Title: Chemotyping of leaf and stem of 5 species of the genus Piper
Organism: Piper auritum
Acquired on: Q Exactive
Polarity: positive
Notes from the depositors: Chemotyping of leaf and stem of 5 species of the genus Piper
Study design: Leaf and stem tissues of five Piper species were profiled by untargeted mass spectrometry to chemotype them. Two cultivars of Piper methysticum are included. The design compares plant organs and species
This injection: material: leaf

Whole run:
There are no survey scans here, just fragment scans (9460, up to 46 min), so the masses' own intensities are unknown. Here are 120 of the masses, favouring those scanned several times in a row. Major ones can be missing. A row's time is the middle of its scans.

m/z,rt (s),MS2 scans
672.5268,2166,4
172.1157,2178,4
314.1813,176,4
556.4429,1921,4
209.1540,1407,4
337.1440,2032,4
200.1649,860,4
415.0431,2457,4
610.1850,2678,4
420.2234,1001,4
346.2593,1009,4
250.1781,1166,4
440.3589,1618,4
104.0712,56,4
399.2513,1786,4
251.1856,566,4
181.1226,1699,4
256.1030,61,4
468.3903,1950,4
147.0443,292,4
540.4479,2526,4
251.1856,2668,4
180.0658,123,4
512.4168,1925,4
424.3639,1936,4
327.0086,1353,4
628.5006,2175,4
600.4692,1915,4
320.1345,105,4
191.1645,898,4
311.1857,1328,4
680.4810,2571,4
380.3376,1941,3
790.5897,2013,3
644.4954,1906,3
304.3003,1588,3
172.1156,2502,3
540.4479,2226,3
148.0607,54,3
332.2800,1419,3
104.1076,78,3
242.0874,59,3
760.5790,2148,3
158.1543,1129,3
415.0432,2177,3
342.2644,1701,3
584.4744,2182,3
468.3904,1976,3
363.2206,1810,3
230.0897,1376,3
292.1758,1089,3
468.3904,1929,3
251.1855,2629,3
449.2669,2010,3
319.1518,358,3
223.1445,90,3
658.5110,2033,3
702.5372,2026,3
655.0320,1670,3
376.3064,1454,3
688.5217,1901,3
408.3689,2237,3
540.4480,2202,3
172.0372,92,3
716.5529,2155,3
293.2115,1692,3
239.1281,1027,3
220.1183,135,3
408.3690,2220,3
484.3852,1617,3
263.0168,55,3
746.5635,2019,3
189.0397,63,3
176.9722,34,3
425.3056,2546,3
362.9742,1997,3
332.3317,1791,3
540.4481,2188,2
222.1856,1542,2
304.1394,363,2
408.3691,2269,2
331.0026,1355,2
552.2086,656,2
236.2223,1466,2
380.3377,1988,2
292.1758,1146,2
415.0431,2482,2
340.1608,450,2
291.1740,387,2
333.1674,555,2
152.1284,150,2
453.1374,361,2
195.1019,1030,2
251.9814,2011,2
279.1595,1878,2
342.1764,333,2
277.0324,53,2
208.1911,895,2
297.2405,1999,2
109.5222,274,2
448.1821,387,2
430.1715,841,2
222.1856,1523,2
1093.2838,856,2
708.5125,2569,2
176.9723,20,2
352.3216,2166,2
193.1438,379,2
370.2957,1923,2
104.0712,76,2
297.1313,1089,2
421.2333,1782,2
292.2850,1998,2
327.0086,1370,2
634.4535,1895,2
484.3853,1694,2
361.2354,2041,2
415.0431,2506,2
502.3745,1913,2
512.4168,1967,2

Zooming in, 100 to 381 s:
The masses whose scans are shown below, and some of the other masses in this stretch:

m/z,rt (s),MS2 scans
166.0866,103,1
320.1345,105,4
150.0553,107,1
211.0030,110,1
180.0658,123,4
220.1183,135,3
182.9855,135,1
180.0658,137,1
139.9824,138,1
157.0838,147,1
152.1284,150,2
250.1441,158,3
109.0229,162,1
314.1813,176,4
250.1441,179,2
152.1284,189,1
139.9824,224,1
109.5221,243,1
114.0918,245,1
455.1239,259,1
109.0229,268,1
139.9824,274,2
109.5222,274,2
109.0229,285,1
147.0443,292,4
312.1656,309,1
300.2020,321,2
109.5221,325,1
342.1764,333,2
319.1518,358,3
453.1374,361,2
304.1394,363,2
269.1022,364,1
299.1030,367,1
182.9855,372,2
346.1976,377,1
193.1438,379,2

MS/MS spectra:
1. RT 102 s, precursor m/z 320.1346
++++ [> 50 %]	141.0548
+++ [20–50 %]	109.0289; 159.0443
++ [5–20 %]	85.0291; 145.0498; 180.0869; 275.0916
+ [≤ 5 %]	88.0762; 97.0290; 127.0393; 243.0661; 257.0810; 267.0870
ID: The ion is C13H22NO8+. Confidence 1.00.
Peak assignments:
- 180.0869 = C6H14NO5+
- 159.0443 = C10H7O2+
- 145.0498 = C6H9O4+
- 141.0548 = C7H9O3+
- 127.0393 = C6H7O3+
- 109.0289 = C6H5O2+
- 85.0291 = C4H5O2+

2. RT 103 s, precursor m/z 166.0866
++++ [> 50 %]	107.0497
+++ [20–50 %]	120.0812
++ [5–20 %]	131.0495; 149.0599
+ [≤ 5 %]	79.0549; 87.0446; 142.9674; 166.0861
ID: Likely formula C9H11NO2 ([M+H]+, ion C9H12NO2+). Confidence 0.87.
Peak assignments:
- 166.0861 = C9H12NO2+ precursor
- 149.0599 = C9H9O2+ (loss of NH3)
- 131.0495 = C9H7O+ (loss of H2O + NH3)
- 120.0812 = C8H10N+ (loss of CH2O2)
- 107.0497 = C7H7O+ (loss of C2H5NO)

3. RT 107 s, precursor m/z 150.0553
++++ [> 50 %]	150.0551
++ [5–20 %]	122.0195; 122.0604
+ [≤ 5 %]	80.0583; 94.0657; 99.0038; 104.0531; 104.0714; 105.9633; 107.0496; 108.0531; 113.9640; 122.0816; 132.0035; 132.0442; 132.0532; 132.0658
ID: The ion is C8H8NO2+. Confidence 1.00.
Chance of each structure for C8H7NO2 [M+H]+:
- 3H-indole-2,3-diol, OC1=Nc2ccccc2C1O, p=30%
- 2-oxo-N-phenylacetamide, O=CC(=O)Nc1ccccc1, p=4%
- something else, p=66%
Peak assignments:
- 150.0551 = C8H8NO2+ precursor
- 132.0442 = C8H6NO+ (loss of H2O)
- 122.0604 = C7H8NO+ (loss of CO)
- 94.0657 = C6H8N+ (loss of C2O2)

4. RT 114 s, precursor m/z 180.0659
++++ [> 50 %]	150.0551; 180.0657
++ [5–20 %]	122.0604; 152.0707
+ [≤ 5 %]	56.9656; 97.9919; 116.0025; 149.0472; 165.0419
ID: The ion is C9H10NO3+. Confidence 0.99.
Peak assignments:
- 180.0657 = C9H10NO3+ precursor
- 152.0707 = C8H10NO2+ (loss of CO)
- 150.0551 = C8H8NO2+ (loss of CH2O)
- 122.0604 = C7H8NO+ (loss of C2H2O2)

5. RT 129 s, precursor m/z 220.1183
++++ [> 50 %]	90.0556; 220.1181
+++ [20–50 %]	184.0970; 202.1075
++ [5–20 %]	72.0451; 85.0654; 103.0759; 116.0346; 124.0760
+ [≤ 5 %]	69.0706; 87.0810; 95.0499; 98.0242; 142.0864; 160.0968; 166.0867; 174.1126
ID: Putatively pantothenic acid (C9H17NO5, [M+H]+): CC(C)(CO)C(O)C(=O)NCCC(=O)O.
Peak assignments:
- 220.1181 = C9H18NO5+ precursor
- 202.1075 = C9H16NO4+ (loss of H2O)
- 184.0970 = C9H14NO3+ (loss of 2 H2O)
- 174.1126 = C8H16NO3+ (loss of CH2O2)
- 166.0867 = C9H12NO2+ (loss of 3 H2O)
- 160.0968 = C7H14NO3+ (*CNC(=O)C(O)C(C)(C)CO)
- 142.0864 = C7H12NO2+ (loss of C2H6O3)
- 124.0760 = C7H10NO+
- 116.0346 = C4H6NO3+ (*C(=O)NCCC(=O)O)
- 103.0759 = C5H11O2+ (*C(O)C(C)(C)CO)
- 98.0242 = C4H4NO2+
- 95.0499 = C6H7O+
- 90.0556 = C3H8NO2+
- 87.0810 = C5H11O+
- 85.0654 = C5H9O+
- 72.0451 = C3H6NO+
- 69.0706 = C5H9+

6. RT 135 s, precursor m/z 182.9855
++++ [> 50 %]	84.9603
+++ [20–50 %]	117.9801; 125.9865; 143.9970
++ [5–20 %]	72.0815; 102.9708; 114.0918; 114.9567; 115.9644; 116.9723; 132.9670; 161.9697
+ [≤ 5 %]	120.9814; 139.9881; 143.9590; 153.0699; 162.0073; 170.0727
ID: Reads as inorganic or metal-containing ion. Confidence 0.65.

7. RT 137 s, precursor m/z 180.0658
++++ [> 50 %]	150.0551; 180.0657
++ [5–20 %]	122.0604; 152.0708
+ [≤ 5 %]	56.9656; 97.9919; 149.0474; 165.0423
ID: The ion is C9H10NO3+. Confidence 0.99.
Peak assignments:
- 180.0657 = C9H10NO3+ precursor
- 152.0708 = C8H10NO2+ (loss of CO)
- 150.0551 = C8H8NO2+ (loss of CH2O)
- 122.0604 = C7H8NO+ (loss of C2H2O2)

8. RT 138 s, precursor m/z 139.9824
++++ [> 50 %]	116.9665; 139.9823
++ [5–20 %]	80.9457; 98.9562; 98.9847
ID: Reads as inorganic or metal-containing ion. Confidence 0.65.

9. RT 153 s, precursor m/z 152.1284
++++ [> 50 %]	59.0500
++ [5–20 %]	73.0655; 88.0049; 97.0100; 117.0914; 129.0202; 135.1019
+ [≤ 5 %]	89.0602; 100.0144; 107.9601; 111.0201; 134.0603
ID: Likely formula C6H14O3 ([M+NH4]+, ion C6H18NO3+). Confidence 0.96.
Peak assignments:
- 135.1019 = C6H15O3+ (loss of NH3)
- 117.0914 = C6H13O2+ (loss of H2O + NH3)
- 73.0655 = C4H9O+
- 59.0500 = C3H7O+

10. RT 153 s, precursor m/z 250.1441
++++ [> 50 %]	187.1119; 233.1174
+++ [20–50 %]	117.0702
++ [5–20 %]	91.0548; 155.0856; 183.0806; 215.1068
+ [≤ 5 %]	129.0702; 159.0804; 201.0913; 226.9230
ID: The ion is C14H20NO3+. Confidence 1.00.
Peak assignments:
- 233.1174 = C14H17O3+ (loss of NH3)
- 215.1068 = C14H15O2+ (loss of H2O + NH3)
- 187.1119 = C13H15O+ (loss of CH5NO2)
- 183.0806 = C13H11O+
- 155.0856 = C12H11+
- 117.0702 = C9H9+
- 91.0548 = C7H7+

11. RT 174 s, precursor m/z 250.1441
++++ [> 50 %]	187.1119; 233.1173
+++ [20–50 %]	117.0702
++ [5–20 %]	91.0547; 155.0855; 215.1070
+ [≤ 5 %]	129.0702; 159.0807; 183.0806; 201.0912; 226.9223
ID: The ion is C14H20NO3+. Confidence 1.00.
Peak assignments:
- 233.1173 = C14H17O3+ (loss of NH3)
- 215.1070 = C14H15O2+ (loss of H2O + NH3)
- 187.1119 = C13H15O+ (loss of CH5NO2)
- 183.0806 = C13H11O+
- 155.0855 = C12H11+
- 117.0702 = C9H9+
- 91.0547 = C7H7+

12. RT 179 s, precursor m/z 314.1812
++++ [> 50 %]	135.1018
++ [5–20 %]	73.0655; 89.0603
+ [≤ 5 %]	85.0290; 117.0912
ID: Likely formula C12H24O8 ([M+NH4]+, ion C12H28NO8+). Confidence 1.00.
Chance of each structure for C12H24O8 [M+NH4]+:
- CCOCCOCCOC1OC(CO)C(O)C(O)C1O (in silico), p=18%
- something else, p=82%
Peak assignments:
- 135.1018 = C6H15O3+
- 117.0912 = C6H13O2+
- 89.0603 = C4H9O2+
- 73.0655 = C4H9O+

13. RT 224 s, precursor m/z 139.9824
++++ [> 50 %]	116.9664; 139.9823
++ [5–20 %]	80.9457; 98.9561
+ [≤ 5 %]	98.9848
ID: Reads as inorganic or metal-containing ion. Confidence 0.65.

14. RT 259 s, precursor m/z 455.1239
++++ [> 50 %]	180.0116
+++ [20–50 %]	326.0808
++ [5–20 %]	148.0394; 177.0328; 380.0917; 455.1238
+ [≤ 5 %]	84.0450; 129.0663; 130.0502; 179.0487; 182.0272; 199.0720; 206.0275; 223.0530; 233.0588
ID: Likely formula C18H22N4O8S ([M+H]+, ion C18H23N4O8S+). Confidence 1.00.
Chance of each structure for C18H22N4O8S [M+H]+:
- NC(CCC(=O)NC(CSc1c(O)c(O)cc2[nH]ccc12)C(=O)NCC(=O)O)C(=O)O, p=15%
- NC(CCC(=O)NC(CSc1c[nH]c2cc(O)c(O)cc12)C(=O)NCC(=O)O)C(=O)O (in silico), p=4%
- NC(CCC(=O)NC(CSc1[nH]c2ccc(O)cc2c1O)C(=O)NCC(=O)O)C(=O)O (in silico), p=3%
- something else, p=78%
Peak assignments:
- 455.1238 = C18H23N4O8S+ precursor
- 380.0917 = C16H18N3O6S+ (loss of C2H5NO2)
- 326.0808 = C13H16N3O5S+
- 223.0530 = C10H11N2O2S+
- 206.0275 = C10H8NO2S+
- 199.0720 = C8H11N2O4+
- 180.0116 = C8H6NO2S+
- 148.0394 = C8H6NO2+
- 130.0502 = C5H8NO3+
- 129.0663 = C5H9N2O2+

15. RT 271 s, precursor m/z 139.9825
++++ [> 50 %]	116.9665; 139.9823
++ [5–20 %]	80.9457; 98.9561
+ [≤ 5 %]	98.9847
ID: Reads as inorganic or metal-containing ion. Confidence 0.65.

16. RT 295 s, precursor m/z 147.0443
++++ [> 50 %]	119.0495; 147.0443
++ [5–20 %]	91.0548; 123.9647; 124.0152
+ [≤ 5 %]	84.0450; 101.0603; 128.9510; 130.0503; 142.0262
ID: The ion is C9H7O2+. May be an in-source fragment. Confidence 1.00.
Peak assignments:
- 147.0443 = C9H7O2+ precursor
- 119.0495 = C8H7O+ (loss of CO)
- 91.0548 = C7H7+ (loss of C2O2)

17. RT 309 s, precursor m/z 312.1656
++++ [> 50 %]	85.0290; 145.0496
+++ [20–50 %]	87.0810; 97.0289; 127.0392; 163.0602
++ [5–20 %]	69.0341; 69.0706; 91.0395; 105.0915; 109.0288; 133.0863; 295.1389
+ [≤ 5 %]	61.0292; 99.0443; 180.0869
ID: Likely formula C12H22O8 ([M+NH4]+, ion C12H26NO8+). Confidence 0.99.
Peak assignments:
- 295.1389 = C12H23O8+ (loss of NH3)
- 163.0602 = C6H11O5+
- 145.0496 = C6H9O4+
- 133.0863 = C6H13O3+
- 127.0392 = C6H7O3+
- 109.0288 = C6H5O2+
- 105.0915 = C5H13O2+
- 97.0289 = C5H5O2+
- 91.0395 = C3H7O3+
- 87.0810 = C5H11O+
- 85.0290 = C4H5O2+
- 69.0706 = C5H9+
- 69.0341 = C4H5O+
- 61.0292 = C2H5O2+

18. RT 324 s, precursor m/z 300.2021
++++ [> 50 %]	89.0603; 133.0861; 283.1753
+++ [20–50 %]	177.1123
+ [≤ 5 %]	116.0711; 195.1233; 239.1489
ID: Best structure, with high confidence: Hexaethylene glycol, OCCOCCOCCOCCOCCOCCO (C12H26O7, [M+NH4]+). Confidence 0.94.
Chance of each structure for C12H26O7 [M+NH4]+:
- Hexaethylene glycol, OCCOCCOCCOCCOCCOCCO, p=94%
- something else, p=6%
Peak assignments:
- 283.1753 = C12H27O7+ (loss of NH3)
- 239.1489 = C10H23O6+ (*OCCOCCOCCOCCOCCO)
- 195.1233 = C8H19O5+ (*OCCOCCOCCOCCO)
- 133.0861 = C6H13O3+ (*CCOCCOCCO)
- 89.0603 = C4H9O2+ (*CCOCCO)

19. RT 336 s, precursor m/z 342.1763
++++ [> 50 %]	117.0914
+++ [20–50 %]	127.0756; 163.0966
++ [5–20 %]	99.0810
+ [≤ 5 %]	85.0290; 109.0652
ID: Likely formula C13H24O9 ([M+NH4]+, ion C13H28NO9+). Confidence 0.99.
Peak assignments:
- 163.0966 = C7H15O4+
- 127.0756 = C7H11O2+
- 117.0914 = C6H13O2+
- 99.0810 = C6H11O+

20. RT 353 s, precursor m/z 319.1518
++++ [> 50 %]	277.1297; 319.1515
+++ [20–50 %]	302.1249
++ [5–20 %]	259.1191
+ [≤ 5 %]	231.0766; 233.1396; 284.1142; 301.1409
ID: Best ion formula, uncertain: C14H19N6O3+. Confidence 0.77.
Peak assignments:
- 319.1515 = C14H19N6O3+ precursor
- 302.1249 = C14H16N5O3+ (loss of NH3)
- 284.1142 = C14H14N5O2+ (loss of H2O + NH3)
- 277.1297 = C13H17N4O3+ (loss of CH2N2)
- 259.1191 = C13H15N4O2+ (loss of CH4N2O)
- 233.1396 = C12H17N4O+ (loss of C2H2N2O2)
- 231.0766 = C12H11N2O3+ (loss of C2H8N4)

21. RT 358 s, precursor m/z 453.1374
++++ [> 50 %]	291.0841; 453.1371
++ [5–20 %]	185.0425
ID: The ion is C19H26NaO11+. Confidence 0.96.
Peak assignments:
- 453.1371 = C19H26NaO11+ precursor
- 291.0841 = C13H16NaO6+
- 185.0425 = C6H10NaO5+

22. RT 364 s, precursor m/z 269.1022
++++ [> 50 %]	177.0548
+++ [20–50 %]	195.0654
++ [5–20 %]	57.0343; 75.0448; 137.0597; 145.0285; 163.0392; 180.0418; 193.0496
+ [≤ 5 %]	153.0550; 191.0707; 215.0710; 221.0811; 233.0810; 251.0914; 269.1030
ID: Likely formula C13H16O6 ([M+H]+, ion C13H17O6+). Confidence 0.98. Class: Cinnamic acids and derivatives.
Chance of each structure for C13H16O6 [M+H]+:
- COc1cc(C=CC(=O)O)ccc1OCC(O)CO, p=10%
- something else, p=90%
Peak assignments:
- 269.1030 = C13H17O6+ precursor
- 233.0810 = C13H13O4+ (loss of 2 H2O)
- 195.0654 = C10H11O4+ (loss of C3H6O2)
- 193.0496 = C10H9O4+ (loss of C3H8O2)
- 180.0418 = C9H8O4+•
- 177.0548 = C10H9O3+ (loss of C3H8O3)
- 163.0392 = C9H7O3+
- 153.0550 = C8H9O3+
- 145.0285 = C9H5O2+
- 137.0597 = C8H9O2+
- 75.0448 = C3H7O2+
- 57.0343 = C3H5O+

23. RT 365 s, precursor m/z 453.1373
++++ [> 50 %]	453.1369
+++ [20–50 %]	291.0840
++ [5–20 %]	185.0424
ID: The ion is C19H26NaO11+. Confidence 0.96.
Peak assignments:
- 453.1369 = C19H26NaO11+ precursor
- 291.0840 = C13H16NaO6+
- 185.0424 = C6H10NaO5+

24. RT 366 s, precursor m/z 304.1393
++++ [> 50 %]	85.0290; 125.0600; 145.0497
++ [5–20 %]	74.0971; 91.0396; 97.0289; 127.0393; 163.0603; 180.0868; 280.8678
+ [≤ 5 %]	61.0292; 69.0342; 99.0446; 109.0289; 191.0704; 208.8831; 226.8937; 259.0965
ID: Likely formula C13H18O7 ([M+NH4]+, ion C13H22NO7+). Confidence 0.99.
Chance of each structure for C13H18O7 [M+NH4]+:
- Guaiacol-beta-glucoside, COc1ccccc1OC1OC(CO)C(O)C(O)C1O, p=31%
- Methylarbutin, COc1ccc(OC2OC(CO)C(O)C(O)C2O)cc1, p=14%
- 2-methoxy-6-(2-methoxyphenoxy)oxane-3,4,5-triol, COc1ccccc1OC1OC(OC)C(O)C(O)C1O, p=3%
- something else, p=52%
Peak assignments:
- 180.0868 = C6H14NO5+
- 163.0603 = C6H11O5+
- 145.0497 = C6H9O4+
- 127.0393 = C6H7O3+
- 125.0600 = C7H9O2+
- 97.0289 = C5H5O2+
- 91.0396 = C3H7O3+
- 85.0290 = C4H5O2+

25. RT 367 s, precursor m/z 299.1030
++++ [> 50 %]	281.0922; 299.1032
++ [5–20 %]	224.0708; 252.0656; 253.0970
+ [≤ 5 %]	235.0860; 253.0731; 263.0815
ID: Likely formula C16H14N2O4 ([M+H]+, ion C16H15N2O4+). Confidence 0.99.
Peak assignments:
- 299.1032 = C16H15N2O4+ precursor
- 281.0922 = C16H13N2O3+ (loss of H2O)
- 253.0970 = C15H13N2O2+ (loss of CH2O2)
- 252.0656 = C15H10NO3+ (loss of CH5NO)
- 224.0708 = C14H10NO2+ (loss of C2H5NO2)

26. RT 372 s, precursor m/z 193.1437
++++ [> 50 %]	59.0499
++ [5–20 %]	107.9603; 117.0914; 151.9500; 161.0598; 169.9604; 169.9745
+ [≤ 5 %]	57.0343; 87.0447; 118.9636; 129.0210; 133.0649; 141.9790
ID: Likely formula C9H20O4 ([M+H]+, ion C9H21O4+). Confidence 0.94.
Chance of each structure for C9H20O4 [M+H]+:
- 2-[2-(2-hydroxypropoxy)propoxy]propan-1-ol, CC(O)COC(C)COC(C)CO, p=19%
- 3-[3-(3-hydroxypropoxy)propoxy]propan-1-ol, OCCCOCCCOCCCO, p=5%
- 1-[2-(2-hydroxypropoxy)propoxy]propan-2-ol, CC(O)COCC(C)OCC(C)O, p=3%
- something else, p=73%
Peak assignments:
- 117.0914 = C6H13O2+ (loss of C3H8O2)
- 59.0499 = C3H7O+
- 57.0343 = C3H5O+

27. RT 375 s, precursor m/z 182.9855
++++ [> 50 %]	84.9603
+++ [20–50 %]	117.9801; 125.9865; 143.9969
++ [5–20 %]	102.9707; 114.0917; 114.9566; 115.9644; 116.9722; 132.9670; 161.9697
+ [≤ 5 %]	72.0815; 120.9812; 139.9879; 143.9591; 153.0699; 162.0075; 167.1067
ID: Reads as inorganic or metal-containing ion. Confidence 0.65.

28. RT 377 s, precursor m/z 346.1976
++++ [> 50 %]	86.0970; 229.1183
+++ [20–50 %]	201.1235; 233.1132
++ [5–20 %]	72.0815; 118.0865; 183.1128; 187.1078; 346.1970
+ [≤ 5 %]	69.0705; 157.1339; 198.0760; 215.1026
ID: Likely formula C15H27N3O6 ([M+H]+, ion C15H28N3O6+). Confidence 1.00.
Chance of each structure for C15H27N3O6 [M+H]+:
- Ile-Asp-Val, CCC(C)C(N)C(=O)NC(CC(=O)O)C(=O)NC(C(=O)O)C(C)C, p=48%
- Leu-Asp-Val, CC(C)CC(N)C(=O)NC(CC(=O)O)C(=O)NC(C(=O)O)C(C)C, p=17%
- something else, p=35%
Peak assignments:
- 346.1970 = C15H28N3O6+ precursor
- 233.1132 = C9H17N2O5+
- 229.1183 = C10H17N2O4+
- 201.1235 = C9H17N2O3+
- 187.1078 = C8H15N2O3+
- 183.1128 = C9H15N2O2+
- 118.0865 = C5H12NO2+
- 86.0970 = C5H12N+
- 72.0815 = C4H10N+

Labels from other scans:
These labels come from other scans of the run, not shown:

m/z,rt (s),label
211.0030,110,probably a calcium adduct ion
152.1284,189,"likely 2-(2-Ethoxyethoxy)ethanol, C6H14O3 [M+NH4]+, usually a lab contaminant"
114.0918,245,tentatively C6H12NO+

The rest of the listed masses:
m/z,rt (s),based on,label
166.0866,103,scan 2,probably C9H11NO2 [M+H]+
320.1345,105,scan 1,C13H22NO8+
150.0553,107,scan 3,C8H8NO2+
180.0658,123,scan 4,C9H10NO3+
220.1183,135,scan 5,"putatively pantothenic acid, C9H17NO5 [M+H]+"
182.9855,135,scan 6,probably an inorganic or metal-containing ion
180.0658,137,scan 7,C9H10NO3+
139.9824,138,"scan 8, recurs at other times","probably an inorganic or metal-containing ion (perhaps background, or a peak's tail)"
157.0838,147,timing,probably [M+Na]+ of the molecule that gives 152.1284 (C6H14O3)
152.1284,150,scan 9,probably C6H14O3 [M+NH4]+
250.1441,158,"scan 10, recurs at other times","C14H20NO3+ (perhaps background, or a peak's tail)"
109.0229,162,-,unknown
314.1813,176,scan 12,probably C12H24O8 [M+NH4]+
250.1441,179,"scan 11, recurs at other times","C14H20NO3+ (perhaps background, or a peak's tail)"
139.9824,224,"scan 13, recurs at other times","probably an inorganic or metal-containing ion (perhaps background, or a peak's tail)"
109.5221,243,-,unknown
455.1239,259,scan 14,probably C18H22N4O8S [M+H]+
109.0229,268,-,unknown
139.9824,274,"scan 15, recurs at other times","probably an inorganic or metal-containing ion (perhaps background, or a peak's tail)"
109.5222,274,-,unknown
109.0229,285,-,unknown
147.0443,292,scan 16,C9H7O2+
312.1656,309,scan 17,probably C12H22O8 [M+NH4]+
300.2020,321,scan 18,"Hexaethylene glycol, C12H26O7 [M+NH4]+, usually a lab contaminant"
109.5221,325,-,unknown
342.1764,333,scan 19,probably C13H24O9 [M+NH4]+
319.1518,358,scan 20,tentatively C14H19N6O3+
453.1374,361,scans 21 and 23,C19H26NaO11+
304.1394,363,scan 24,probably C13H18O7 [M+NH4]+
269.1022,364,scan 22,probably C13H16O6 [M+H]+
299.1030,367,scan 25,probably C16H14N2O4 [M+H]+
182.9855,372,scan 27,probably an inorganic or metal-containing ion
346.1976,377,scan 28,probably C15H27N3O6 [M+H]+
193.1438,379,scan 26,probably C9H20O4 [M+H]+

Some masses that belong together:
- At 150 s, 2 masses probably come from one molecule, C6H14O3: 152.1284 [M+NH4]+ and 157.0838 [M+Na]+.